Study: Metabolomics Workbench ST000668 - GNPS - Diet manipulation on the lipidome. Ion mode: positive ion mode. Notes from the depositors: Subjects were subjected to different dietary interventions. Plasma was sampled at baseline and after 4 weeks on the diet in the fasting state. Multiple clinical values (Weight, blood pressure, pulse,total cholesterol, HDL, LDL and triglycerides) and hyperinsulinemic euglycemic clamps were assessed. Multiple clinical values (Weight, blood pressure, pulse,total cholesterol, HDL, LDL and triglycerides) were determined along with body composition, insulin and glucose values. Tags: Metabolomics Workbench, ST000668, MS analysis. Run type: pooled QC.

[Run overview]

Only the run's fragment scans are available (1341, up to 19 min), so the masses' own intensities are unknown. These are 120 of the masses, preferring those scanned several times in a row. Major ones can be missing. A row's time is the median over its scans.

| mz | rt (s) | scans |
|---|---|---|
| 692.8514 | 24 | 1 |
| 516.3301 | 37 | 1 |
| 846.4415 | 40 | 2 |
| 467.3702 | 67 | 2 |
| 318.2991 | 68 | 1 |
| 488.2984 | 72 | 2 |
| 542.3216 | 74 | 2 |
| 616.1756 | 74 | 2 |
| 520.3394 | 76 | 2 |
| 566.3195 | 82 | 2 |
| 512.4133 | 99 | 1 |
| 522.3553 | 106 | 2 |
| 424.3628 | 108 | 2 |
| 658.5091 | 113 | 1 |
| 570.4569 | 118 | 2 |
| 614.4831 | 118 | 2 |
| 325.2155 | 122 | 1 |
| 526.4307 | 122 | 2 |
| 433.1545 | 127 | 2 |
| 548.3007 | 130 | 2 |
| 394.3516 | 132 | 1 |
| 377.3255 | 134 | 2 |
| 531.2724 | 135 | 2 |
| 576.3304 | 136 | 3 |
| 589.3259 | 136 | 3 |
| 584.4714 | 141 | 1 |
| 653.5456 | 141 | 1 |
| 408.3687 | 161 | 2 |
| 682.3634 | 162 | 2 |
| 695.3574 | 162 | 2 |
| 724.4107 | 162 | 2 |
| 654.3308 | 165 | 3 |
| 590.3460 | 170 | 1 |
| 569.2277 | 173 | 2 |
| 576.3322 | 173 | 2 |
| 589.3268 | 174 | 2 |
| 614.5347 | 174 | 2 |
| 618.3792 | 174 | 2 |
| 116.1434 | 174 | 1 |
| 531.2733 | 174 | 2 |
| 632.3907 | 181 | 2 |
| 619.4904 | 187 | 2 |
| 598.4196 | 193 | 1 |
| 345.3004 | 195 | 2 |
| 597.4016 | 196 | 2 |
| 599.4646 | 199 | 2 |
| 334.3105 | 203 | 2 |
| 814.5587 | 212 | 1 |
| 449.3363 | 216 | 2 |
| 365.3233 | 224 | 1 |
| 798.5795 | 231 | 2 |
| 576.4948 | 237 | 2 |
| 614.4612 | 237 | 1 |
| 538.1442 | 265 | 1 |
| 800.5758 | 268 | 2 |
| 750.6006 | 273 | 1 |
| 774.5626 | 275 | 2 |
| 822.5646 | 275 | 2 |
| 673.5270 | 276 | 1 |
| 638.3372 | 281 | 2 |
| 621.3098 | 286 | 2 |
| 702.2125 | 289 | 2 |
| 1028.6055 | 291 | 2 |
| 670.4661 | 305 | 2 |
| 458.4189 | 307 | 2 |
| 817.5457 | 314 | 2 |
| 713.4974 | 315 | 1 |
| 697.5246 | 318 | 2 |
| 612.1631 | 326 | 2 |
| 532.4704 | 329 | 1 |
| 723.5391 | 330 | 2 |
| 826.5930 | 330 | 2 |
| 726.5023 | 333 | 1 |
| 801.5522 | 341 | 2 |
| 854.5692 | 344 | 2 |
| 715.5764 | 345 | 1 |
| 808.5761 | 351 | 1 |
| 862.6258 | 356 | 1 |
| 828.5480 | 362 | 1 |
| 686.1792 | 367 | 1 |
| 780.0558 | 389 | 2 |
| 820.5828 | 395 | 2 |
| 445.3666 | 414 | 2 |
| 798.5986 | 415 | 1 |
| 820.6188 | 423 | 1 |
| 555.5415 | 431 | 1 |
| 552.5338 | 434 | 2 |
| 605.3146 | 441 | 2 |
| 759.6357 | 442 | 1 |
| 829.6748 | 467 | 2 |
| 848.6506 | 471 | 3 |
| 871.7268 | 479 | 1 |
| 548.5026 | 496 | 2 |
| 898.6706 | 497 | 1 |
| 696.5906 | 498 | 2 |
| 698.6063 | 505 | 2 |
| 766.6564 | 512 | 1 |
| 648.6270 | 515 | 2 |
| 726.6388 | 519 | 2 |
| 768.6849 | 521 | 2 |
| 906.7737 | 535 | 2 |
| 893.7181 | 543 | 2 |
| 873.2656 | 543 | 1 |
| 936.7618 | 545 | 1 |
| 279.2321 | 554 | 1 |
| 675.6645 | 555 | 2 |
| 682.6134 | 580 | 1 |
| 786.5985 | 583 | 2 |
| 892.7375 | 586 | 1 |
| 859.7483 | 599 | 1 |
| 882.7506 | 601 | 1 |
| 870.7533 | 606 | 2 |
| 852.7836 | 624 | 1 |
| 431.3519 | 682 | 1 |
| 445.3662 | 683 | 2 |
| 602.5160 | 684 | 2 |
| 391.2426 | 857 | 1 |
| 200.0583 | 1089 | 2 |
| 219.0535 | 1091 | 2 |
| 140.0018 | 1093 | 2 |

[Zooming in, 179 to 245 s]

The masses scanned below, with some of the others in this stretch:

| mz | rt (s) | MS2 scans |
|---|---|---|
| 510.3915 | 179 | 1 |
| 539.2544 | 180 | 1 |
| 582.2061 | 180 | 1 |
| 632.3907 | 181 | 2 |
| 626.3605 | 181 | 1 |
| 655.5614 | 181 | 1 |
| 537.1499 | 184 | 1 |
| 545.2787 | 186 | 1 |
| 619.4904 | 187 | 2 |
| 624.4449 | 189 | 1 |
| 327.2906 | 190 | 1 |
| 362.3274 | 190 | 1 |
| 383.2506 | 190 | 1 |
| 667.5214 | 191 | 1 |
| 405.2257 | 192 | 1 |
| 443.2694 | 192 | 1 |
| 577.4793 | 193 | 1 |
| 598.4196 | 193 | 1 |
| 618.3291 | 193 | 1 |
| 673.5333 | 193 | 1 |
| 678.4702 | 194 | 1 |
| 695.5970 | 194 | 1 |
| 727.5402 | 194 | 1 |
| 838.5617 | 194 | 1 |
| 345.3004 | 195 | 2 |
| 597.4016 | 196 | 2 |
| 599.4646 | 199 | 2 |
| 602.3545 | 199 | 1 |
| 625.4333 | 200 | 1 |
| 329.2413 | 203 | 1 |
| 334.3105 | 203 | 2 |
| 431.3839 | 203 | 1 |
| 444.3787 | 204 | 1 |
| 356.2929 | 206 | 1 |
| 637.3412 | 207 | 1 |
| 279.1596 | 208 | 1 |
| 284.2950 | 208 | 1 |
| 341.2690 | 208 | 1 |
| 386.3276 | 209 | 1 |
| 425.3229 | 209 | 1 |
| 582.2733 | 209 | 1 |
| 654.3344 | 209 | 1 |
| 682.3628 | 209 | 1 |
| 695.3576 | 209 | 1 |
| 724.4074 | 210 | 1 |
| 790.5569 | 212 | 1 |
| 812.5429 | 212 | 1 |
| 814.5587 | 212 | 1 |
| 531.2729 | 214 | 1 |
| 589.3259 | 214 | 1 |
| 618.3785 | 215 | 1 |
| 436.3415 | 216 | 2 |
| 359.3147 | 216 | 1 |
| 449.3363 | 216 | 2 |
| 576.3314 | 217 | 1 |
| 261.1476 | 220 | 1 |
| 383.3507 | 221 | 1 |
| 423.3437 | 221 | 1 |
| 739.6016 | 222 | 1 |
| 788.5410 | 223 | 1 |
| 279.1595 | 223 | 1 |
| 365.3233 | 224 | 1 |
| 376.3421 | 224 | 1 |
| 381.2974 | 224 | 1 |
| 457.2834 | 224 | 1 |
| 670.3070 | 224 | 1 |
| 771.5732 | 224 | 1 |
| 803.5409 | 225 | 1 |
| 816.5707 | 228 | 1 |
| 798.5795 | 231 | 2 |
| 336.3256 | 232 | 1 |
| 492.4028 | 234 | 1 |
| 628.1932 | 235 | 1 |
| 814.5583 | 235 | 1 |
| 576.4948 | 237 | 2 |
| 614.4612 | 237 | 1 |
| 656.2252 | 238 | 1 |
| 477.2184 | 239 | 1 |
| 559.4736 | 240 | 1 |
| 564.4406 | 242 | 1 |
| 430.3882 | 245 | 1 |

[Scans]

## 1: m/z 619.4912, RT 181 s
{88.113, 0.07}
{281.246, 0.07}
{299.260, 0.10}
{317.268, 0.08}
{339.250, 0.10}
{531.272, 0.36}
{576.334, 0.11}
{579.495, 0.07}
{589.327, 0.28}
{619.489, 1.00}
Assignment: Ion formula probably C36H68NaO6+. Another ion of the same compound would help confirm this.

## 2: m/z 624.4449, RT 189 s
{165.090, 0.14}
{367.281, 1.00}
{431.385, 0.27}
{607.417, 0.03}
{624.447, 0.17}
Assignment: Composition C35H62NO8+; not identified further. This scan alone may not settle the call.

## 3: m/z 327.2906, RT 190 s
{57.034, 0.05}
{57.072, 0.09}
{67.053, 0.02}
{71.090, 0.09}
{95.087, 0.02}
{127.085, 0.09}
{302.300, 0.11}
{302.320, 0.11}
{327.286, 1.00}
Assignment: Low-mass fragments fit 95.087 C7H11+, 57.034 C3H5O+.

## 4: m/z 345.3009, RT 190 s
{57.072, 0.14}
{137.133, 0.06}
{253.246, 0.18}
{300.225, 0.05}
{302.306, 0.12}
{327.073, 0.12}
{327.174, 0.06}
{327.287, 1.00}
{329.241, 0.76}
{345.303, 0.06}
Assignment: Composition C20H41O4+; not identified further. This scan alone may not settle the call. Some main peaks are unassigned, so the spectrum may be mixed.

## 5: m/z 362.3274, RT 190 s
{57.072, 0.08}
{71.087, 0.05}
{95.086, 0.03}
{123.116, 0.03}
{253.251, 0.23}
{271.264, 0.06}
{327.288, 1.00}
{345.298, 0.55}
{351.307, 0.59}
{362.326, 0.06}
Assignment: Probably MG 17:0, C20H40O4, as [M+NH4]+. (p = 0.81).
Assigned peaks:
  71.087 C5H11+
  253.251 C17H33O+
  271.264 C17H35O2+ loss of C3H9NO2
  327.288 C20H39O3+ loss of H2O + NH3
  345.298 C20H41O4+ loss of NH3
  362.326 C20H44NO4+ precursor

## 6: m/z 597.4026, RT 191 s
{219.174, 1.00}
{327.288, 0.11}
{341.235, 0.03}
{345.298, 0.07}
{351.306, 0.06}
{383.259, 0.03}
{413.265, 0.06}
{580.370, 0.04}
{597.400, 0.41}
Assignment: [M+NH4]+ of C34H49N3O5; best candidate, uncertain: Cn1c(=O)n(Cc2cc(C(C)(C)C)c(O)c(C(C)(C)C)c2)c(=O)n(Cc2cc(C(C)(C)C)c(O)c(C(C)(C)C)c2)c1=O. (p = 0.64). Likely class: Benzene and substituted derivatives.
Candidates for C34H49N3O5 [M+NH4]+, with the chance of each:
  Cn1c(=O)n(Cc2cc(C(C)(C)C)c(O)c(C(C)(C)C)c2)c(=O)n(Cc2cc(C(C)(C)C)c(O)c(C(C)(C)C)c2)c1=O, p=64%
  none of these, p=36%
Assigned peaks:
  219.174 C15H23O+
  327.288 C20H39O3+
  351.306 C26H39+
  580.370 C34H50N3O5+ loss of NH3
  597.400 C34H53N4O5+ precursor

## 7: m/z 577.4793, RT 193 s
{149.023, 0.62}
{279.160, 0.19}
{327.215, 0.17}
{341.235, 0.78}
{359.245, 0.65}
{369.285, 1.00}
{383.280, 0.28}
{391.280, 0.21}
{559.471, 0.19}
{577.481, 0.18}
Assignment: Ion formula probably C36H65O5+. Another ion of the same compound would help confirm this. Some main peaks are unassigned, so the spectrum may be mixed.

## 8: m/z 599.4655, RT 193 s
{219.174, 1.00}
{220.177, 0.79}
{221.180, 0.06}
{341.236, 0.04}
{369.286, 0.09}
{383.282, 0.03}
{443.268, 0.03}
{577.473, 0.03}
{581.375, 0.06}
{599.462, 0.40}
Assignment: Ion formula probably C36H64NaO5+. Another ion of the same compound would help confirm this. (p = 0.77).
Assigned peaks:
  219.174 C15H23O+
  599.462 C36H64NaO5+ precursor

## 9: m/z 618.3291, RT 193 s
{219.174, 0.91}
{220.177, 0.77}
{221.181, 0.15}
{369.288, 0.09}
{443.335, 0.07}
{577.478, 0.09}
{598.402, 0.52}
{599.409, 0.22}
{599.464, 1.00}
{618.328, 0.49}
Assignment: Comes out with scan 6, and the two masses fit one molecule, C34H49N3O5, as [M+NH4]+ there and [M+K]+ here. The ion is then C34H49KN3O5+.

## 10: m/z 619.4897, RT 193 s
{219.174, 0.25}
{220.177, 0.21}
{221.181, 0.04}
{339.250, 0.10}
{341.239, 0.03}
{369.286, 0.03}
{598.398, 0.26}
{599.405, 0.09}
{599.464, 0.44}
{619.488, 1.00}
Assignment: Ion formula probably C36H68NaO6+. Another ion of the same compound would help confirm this.

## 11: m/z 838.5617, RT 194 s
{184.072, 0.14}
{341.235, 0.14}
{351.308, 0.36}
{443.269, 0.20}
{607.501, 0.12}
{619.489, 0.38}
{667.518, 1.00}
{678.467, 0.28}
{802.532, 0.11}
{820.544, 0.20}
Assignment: Probably PC 38:6;O2, C46H80NO10P, as [M+H]+. This scan alone may not settle the call. (p = 0.72).
Assigned peaks:
  184.072 C5H15NO4P+
  443.269 C27H40O3P+
  619.489 C38H67O6+
  678.467 C35H69NO9P+ loss of C11H12O
  802.532 C46H77NO8P+ loss of 2 H2O
  820.544 C46H79NO9P+ loss of H2O

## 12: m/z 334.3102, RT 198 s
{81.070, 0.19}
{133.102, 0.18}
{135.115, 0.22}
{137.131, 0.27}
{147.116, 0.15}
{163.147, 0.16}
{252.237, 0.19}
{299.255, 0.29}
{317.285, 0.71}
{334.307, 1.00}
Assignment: Losses from the precursor: NH3 to 317.285. Low-mass fragments fit 147.116 C11H15+, 81.070 C6H9+.

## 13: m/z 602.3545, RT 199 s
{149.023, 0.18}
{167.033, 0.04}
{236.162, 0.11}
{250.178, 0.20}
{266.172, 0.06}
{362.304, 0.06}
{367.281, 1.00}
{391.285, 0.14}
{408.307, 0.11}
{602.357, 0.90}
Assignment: Elutes with scan 6, and together they fit one molecule, C34H49N3O5, as [M+NH4]+ there and [M+Na]+ here. [M+Na]+ of C34H49N3O5; best candidate, uncertain: Cn1c(=O)n(Cc2cc(C(C)(C)C)c(O)c(C(C)(C)C)c2)c(=O)n(Cc2cc(C(C)(C)C)c(O)c(C(C)(C)C)c2)c1=O. This scan alone may not settle the call. (p = 0.69).
Candidates for C34H49N3O5 [M+Na]+, with the chance of each:
  Cn1c(=O)n(Cc2cc(C(C)(C)C)c(O)c(C(C)(C)C)c2)c(=O)n(Cc2cc(C(C)(C)C)c(O)c(C(C)(C)C)c2)c1=O, p=69%
  none of these, p=31%
Assigned peaks:
  149.023 C8H5O3+
  167.033 C8H7O4+
  236.162 C12H23NNaO2+
  250.178 C13H25NNaO2+
  367.281 C20H40NaO4+
  391.285 C24H39O4+
  408.307 C22H43NNaO4+ loss of C12H6N2O
  602.357 C34H49N3NaO5+ precursor

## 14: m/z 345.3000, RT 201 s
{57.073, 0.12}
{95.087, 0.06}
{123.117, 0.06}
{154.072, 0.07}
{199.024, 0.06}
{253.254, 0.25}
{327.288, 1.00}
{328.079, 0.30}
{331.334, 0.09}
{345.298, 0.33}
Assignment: C20H41O4+; most likely C20H40O4 as [M+H]+. No structure assigned. (p = 0.91). Likely class: Glycerolipids. This scan alone may not settle the call.
Assigned peaks:
  123.117 C9H15+
  253.254 C17H33O+ loss of C3H8O3
  327.288 C20H39O3+ loss of H2O
  345.298 C20H41O4+ precursor

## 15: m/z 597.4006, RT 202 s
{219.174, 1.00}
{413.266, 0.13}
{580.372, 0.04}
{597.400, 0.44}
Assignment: [M+NH4]+ of C34H49N3O5; best candidate, uncertain: Cn1c(=O)n(Cc2cc(C(C)(C)C)c(O)c(C(C)(C)C)c2)c(=O)n(Cc2cc(C(C)(C)C)c(O)c(C(C)(C)C)c2)c1=O. This scan alone may not settle the call. (p = 0.56).
Candidates for C34H49N3O5 [M+NH4]+, with the chance of each:
  Cn1c(=O)n(Cc2cc(C(C)(C)C)c(O)c(C(C)(C)C)c2)c(=O)n(Cc2cc(C(C)(C)C)c(O)c(C(C)(C)C)c2)c1=O, p=56%
  none of these, p=44%
Assigned peaks:
  219.174 C15H23O+
  413.266 C26H37O4+ loss of C8H16N4O
  580.372 C34H50N3O5+ loss of NH3
  597.400 C34H53N4O5+ precursor

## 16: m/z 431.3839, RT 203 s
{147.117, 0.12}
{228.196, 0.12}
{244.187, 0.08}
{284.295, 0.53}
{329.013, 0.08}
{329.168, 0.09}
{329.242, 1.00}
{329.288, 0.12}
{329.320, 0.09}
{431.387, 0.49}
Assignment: Low-mass fragments fit 147.117 C11H15+.

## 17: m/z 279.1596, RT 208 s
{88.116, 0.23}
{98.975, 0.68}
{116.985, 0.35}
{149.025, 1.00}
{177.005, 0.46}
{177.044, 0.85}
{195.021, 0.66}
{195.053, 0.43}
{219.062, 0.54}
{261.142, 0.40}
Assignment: Composition C16H23O4+; not identified further. Some main peaks are unassigned, so the spectrum may be mixed.

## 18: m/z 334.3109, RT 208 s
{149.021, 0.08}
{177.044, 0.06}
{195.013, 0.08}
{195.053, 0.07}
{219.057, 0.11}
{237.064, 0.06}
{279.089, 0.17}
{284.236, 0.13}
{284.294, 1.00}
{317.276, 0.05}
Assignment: Ion formula probably C22H40NO+. This scan alone may not settle the call. (p = 0.84).
Assigned peaks:
  284.294 C18H38NO+ loss of C4H2

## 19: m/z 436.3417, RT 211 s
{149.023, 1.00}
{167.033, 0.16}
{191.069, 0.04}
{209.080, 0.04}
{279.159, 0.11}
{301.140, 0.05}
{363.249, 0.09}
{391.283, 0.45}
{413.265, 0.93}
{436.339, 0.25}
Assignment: C26H46NO4+; most likely C26H42O4 as [M+NH4]+. No structure assigned. This scan alone may not settle the call. (p = 0.83).
Assigned peaks:
  149.023 C8H5O3+
  167.033 C8H7O4+
  191.069 C11H11O3+
  209.080 C11H13O4+
  279.159 C16H23O4+ loss of C10H23N
  391.283 C24H39O4+ loss of C2H7N
  436.339 C26H46NO4+ precursor

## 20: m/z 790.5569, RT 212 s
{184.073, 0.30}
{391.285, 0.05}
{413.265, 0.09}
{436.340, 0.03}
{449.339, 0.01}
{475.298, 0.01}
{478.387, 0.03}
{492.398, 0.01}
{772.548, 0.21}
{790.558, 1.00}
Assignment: Ion formula probably C42H81NO10P+. (p = 0.90).
Assigned peaks:
  184.073 C5H15NO4P+
  391.285 C24H39O4+
  413.265 C19H42O7P+
  436.340 C26H46NO4+
  449.339 C24H50O5P+
  478.387 C29H52NO4+
  772.548 C42H79NO9P+ loss of H2O
  790.558 C42H81NO10P+ precursor

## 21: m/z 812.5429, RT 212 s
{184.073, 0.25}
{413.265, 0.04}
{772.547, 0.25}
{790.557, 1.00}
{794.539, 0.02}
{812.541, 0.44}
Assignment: Ion formula probably C42H80NNaO10P+. Another ion of the same compound would help confirm this. Some main peaks are unassigned, so the spectrum may be mixed.

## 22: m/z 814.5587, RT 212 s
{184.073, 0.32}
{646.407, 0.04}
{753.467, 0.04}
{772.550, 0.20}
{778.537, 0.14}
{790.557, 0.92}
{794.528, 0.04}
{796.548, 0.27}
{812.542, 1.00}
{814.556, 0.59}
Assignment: Ion formula probably C44H81NO10P+.

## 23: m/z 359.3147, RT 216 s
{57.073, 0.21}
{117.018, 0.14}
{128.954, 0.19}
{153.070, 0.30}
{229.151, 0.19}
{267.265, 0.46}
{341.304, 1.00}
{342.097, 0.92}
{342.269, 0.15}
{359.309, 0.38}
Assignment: Probably MG 18:0, C21H42O4, as [M+H]+.

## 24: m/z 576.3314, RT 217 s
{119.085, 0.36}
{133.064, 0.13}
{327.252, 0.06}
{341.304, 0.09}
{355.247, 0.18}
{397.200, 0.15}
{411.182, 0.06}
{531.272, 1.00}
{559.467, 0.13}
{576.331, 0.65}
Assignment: Losses from the precursor: C2H7N to 531.272. Low-mass fragments fit 119.085 C9H11+. Ranked ion formulas (unconfirmed): C35H46NO6+ 0.26.

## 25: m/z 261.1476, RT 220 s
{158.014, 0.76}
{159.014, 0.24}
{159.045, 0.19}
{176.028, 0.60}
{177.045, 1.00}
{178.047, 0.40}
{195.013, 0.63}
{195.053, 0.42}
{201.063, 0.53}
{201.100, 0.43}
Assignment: Ion formula probably C16H21O3+. Another ion of the same compound would help confirm this. Some main peaks are unassigned, so the spectrum may be mixed.

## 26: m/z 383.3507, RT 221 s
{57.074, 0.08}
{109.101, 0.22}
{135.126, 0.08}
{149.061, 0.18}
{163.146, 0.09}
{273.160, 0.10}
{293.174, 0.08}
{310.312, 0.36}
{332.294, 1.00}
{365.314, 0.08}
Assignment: Composition C24H47O3+; not identified further. This scan alone may not settle the call.

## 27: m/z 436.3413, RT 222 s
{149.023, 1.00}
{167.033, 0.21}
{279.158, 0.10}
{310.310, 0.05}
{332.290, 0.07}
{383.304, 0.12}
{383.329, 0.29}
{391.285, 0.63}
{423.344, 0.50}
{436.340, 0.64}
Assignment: Ion formula probably C26H46NO4+. (p = 0.51).
Assigned peaks:
  149.023 C8H5O3+
  167.033 C8H7O4+
  279.158 C16H23O4+ loss of C10H23N
  310.310 C20H40NO+ loss of C6H6O3
  391.285 C24H39O4+ loss of C2H7N
  436.340 C26H46NO4+ precursor

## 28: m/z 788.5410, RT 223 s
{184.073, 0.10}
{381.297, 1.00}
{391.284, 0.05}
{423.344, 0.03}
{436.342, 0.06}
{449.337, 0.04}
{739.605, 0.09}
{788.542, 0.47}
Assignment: C42H79NO10P+; most likely C42H78NO10P as [M+H]+. No structure assigned. (p = 0.85). Likely class: Glycerophospholipids.
Assigned peaks:
  184.073 C5H15NO4P+
  381.297 C23H41O4+
  391.284 C24H39O4+
  436.342 C26H46NO4+
  788.542 C42H79NO10P+ precursor

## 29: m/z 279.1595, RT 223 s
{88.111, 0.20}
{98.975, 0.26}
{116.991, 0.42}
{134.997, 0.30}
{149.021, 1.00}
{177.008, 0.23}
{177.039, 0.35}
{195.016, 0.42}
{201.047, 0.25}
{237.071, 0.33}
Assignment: C16H23O4+; most likely C16H22O4 as [M+H]+. No structure assigned. Some main peaks are unassigned, so the spectrum may be mixed.

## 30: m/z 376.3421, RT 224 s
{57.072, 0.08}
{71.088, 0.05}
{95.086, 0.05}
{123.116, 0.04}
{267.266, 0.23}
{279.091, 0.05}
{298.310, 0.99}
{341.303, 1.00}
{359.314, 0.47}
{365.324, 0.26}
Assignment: Composition C21H46NO4+; not identified further. (p = 1.00).
Assigned peaks:
  95.086 C7H11+
  123.116 C9H15+
  267.266 C18H35O+
  298.310 C19H40NO+ loss of C2H6O3
  341.303 C21H41O3+ loss of H2O + NH3
  359.314 C21H43O4+ loss of NH3

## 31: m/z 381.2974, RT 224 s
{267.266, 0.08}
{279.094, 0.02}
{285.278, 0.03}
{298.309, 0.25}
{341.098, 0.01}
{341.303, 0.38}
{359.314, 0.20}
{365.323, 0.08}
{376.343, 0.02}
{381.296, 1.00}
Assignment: Composition C21H42NaO4+; not identified further. Another ion of the same compound would help confirm this.

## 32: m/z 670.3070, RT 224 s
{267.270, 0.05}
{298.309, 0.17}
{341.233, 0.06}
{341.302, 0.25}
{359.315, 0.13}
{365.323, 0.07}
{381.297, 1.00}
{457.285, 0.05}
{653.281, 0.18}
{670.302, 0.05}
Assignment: Losses from the precursor: NH3 to 653.281. Ranked ion formulas (unconfirmed): C32H48NO14+ 0.44.

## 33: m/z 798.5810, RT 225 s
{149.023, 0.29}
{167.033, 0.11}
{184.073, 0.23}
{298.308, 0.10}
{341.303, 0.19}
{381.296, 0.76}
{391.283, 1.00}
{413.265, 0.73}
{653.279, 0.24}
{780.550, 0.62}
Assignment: Ion formula probably C48H80NO8+. Another ion of the same compound would help confirm this. (p = 0.65).
Assigned peaks:
  149.023 C8H5O3+
  167.033 C8H7O4+
  298.308 C19H40NO+
  341.303 C21H41O3+
  391.283 C24H39O4+
  780.550 C48H76O8+•

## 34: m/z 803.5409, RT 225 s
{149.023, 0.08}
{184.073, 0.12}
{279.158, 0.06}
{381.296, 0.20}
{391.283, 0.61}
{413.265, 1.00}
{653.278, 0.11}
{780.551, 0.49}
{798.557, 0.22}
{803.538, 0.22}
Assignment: Ion formula probably C48H76NaO8+. (p = 0.87).
Assigned peaks:
  149.023 C8H5O3+
  381.296 C21H42NaO4+
  413.265 C24H38NaO4+
  780.551 C48H76O8+•
  803.538 C48H76NaO8+ precursor

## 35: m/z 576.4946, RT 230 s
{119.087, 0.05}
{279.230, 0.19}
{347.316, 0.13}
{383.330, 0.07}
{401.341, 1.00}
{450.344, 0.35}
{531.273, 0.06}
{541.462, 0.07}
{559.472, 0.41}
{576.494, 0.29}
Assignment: C36H66NO4+; most likely C36H62O4 as [M+NH4]+. No structure assigned. This scan alone may not settle the call. (p = 0.88).
Assigned peaks:
  279.230 C18H31O2+
  347.316 C20H43O4+
  401.341 C27H45O2+ loss of C9H21NO2
  541.462 C36H61O3+ loss of H2O + NH3
  559.472 C36H63O4+ loss of NH3
  576.494 C36H66NO4+ precursor

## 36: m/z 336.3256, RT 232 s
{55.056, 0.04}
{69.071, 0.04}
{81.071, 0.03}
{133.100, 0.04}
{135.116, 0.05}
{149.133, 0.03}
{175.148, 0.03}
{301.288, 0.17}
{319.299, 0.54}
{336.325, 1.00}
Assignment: Ion formula probably C22H42NO+. (p = 0.89).
Assigned peaks:
  133.100 C10H13+
  135.116 C10H15+
  149.133 C11H17+ loss of C11H25NO
  175.148 C13H19+
  301.288 C22H37+ loss of H2O + NH3
  319.299 C22H39O+ loss of NH3
  336.325 C22H42NO+ precursor

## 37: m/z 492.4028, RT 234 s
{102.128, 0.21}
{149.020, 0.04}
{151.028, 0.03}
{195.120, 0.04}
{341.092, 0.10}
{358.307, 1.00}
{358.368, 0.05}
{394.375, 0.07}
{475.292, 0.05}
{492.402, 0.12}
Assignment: Low-mass fragments fit 102.128 C6H16N+. Ranked ion formulas (unconfirmed): C30H54NO4+ 0.34.

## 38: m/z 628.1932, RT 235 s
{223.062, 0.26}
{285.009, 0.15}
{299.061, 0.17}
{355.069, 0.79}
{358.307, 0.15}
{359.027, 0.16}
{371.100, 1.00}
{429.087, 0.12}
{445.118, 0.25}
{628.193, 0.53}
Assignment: Likely siloxane background ion. (p = 0.95)

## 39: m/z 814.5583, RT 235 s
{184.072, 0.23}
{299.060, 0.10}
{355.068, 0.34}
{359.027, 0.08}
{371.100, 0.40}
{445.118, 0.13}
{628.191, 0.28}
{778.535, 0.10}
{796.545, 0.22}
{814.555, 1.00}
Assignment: Ion formula probably C44H81NO10P+.

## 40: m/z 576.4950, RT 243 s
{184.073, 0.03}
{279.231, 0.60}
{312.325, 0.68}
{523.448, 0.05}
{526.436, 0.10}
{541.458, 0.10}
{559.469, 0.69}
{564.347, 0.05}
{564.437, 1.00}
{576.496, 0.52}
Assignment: Composition C36H66NO4+; not identified further. (p = 1.00).
Assigned peaks:
  279.231 C18H31O2+
  312.325 C20H42NO+
  523.448 C36H59O2+ loss of 2 H2O + NH3
  541.458 C36H61O3+ loss of H2O + NH3
  559.469 C36H63O4+ loss of NH3
  576.496 C36H66NO4+ precursor

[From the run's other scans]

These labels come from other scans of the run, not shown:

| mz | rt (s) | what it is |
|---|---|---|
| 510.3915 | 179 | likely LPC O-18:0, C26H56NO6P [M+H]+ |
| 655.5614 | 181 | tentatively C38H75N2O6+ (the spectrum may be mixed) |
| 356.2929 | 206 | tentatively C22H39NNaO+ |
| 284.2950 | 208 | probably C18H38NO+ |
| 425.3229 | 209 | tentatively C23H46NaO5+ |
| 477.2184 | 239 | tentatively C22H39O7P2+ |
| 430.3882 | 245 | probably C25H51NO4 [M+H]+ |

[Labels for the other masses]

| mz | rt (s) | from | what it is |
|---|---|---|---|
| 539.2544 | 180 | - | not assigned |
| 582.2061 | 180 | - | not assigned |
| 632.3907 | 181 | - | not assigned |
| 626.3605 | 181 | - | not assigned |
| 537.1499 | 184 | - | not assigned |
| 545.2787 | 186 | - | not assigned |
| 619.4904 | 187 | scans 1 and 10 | tentatively C36H68NaO6+ |
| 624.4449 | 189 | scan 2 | probably C35H62NO8+ |
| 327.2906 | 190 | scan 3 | not assigned |
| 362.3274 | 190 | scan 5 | likely MG 17:0, C20H40O4 [M+NH4]+ |
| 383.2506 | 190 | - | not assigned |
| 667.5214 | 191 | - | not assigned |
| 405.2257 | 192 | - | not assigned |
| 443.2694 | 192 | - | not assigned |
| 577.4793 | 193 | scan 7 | tentatively C36H65O5+ (the spectrum may be mixed) |
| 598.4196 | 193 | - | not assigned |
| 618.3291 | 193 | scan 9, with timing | probably [M+K]+ of the molecule that gives 597.4016 (C34H49N3O5), usually a lab contaminant |
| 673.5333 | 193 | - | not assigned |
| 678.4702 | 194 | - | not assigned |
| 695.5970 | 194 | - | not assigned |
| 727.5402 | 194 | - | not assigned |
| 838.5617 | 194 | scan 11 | likely PC 38:6;O2, C46H80NO10P [M+H]+ |
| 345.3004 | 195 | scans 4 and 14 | probably C20H40O4 [M+H]+ |
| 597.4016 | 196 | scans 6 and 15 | tentatively Cn1c(=O)n(Cc2cc(C(C)(C)C)c(O)c(C(C)(C)C)c2)c(=O)n(Cc2cc(C(C)(C)C)c(O)c(C(C)(C)C)c2)c1=O, C34H49N3O5 [M+NH4]+, usually a lab contaminant |
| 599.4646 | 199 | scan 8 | tentatively C36H64NaO5+ |
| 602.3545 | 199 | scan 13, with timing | probably [M+Na]+ of the molecule that gives 597.4016 (C34H49N3O5), usually a lab contaminant |
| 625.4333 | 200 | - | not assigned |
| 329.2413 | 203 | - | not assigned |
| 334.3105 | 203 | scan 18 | tentatively C22H40NO+ |
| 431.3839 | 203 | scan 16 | not assigned |
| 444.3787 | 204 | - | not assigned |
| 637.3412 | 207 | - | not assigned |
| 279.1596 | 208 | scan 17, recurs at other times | probably C16H23O4+ (the spectrum may be mixed) (perhaps background, or a peak's tail) |
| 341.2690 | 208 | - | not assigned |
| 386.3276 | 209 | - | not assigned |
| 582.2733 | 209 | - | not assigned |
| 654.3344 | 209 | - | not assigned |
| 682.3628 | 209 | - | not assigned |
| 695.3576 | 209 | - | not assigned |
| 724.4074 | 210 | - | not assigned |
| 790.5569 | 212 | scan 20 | tentatively C42H81NO10P+ |
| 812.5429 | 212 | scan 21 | tentatively C42H80NNaO10P+ (the spectrum may be mixed) |
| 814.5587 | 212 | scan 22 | tentatively C44H81NO10P+ |
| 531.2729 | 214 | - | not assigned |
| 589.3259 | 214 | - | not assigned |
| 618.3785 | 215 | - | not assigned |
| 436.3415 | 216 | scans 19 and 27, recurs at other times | probably C26H42O4 [M+NH4]+ (perhaps background, or a peak's tail) |
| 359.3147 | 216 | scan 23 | likely MG 18:0, C21H42O4 [M+H]+ |
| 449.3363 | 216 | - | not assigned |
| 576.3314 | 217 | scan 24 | not assigned |
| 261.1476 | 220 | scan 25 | tentatively C16H21O3+ (the spectrum may be mixed) |
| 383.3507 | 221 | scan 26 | probably C24H47O3+ |
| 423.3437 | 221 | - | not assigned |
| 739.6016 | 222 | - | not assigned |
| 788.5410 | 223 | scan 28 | probably C42H78NO10P [M+H]+ |
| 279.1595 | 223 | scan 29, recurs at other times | probably C16H22O4 [M+H]+ (the spectrum may be mixed) (perhaps background, or a peak's tail) |
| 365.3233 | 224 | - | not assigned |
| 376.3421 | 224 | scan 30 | C21H46NO4+ |
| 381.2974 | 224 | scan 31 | probably C21H42NaO4+ |
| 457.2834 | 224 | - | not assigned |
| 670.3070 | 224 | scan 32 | not assigned |
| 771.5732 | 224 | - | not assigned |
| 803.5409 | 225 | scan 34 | tentatively C48H76NaO8+ |
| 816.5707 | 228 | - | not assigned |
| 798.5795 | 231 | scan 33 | tentatively C48H80NO8+ |
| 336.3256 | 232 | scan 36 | tentatively C22H42NO+ |
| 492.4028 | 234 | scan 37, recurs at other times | not assigned (perhaps background, or a peak's tail) |
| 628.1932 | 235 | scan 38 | probably a siloxane background ion |
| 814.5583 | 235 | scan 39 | tentatively C44H81NO10P+ |
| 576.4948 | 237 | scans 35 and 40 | probably C36H62O4 [M+NH4]+ |
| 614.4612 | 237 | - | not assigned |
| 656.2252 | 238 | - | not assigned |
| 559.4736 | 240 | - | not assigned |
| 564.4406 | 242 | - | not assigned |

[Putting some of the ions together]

- At 196 s, 3 masses probably come from one molecule, tentatively Cn1c(=O)n(Cc2cc(C(C)(C)C)c(O)c(C(C)(C)C)c2)c(=O)n(Cc2cc(C(C)(C)C)c(O)c(C(C)(C)C)c2)c1=O (C34H49N3O5), usually a lab contaminant: 597.4016 [M+NH4]+, 602.3545 [M+Na]+ and 618.3291 [M+K]+.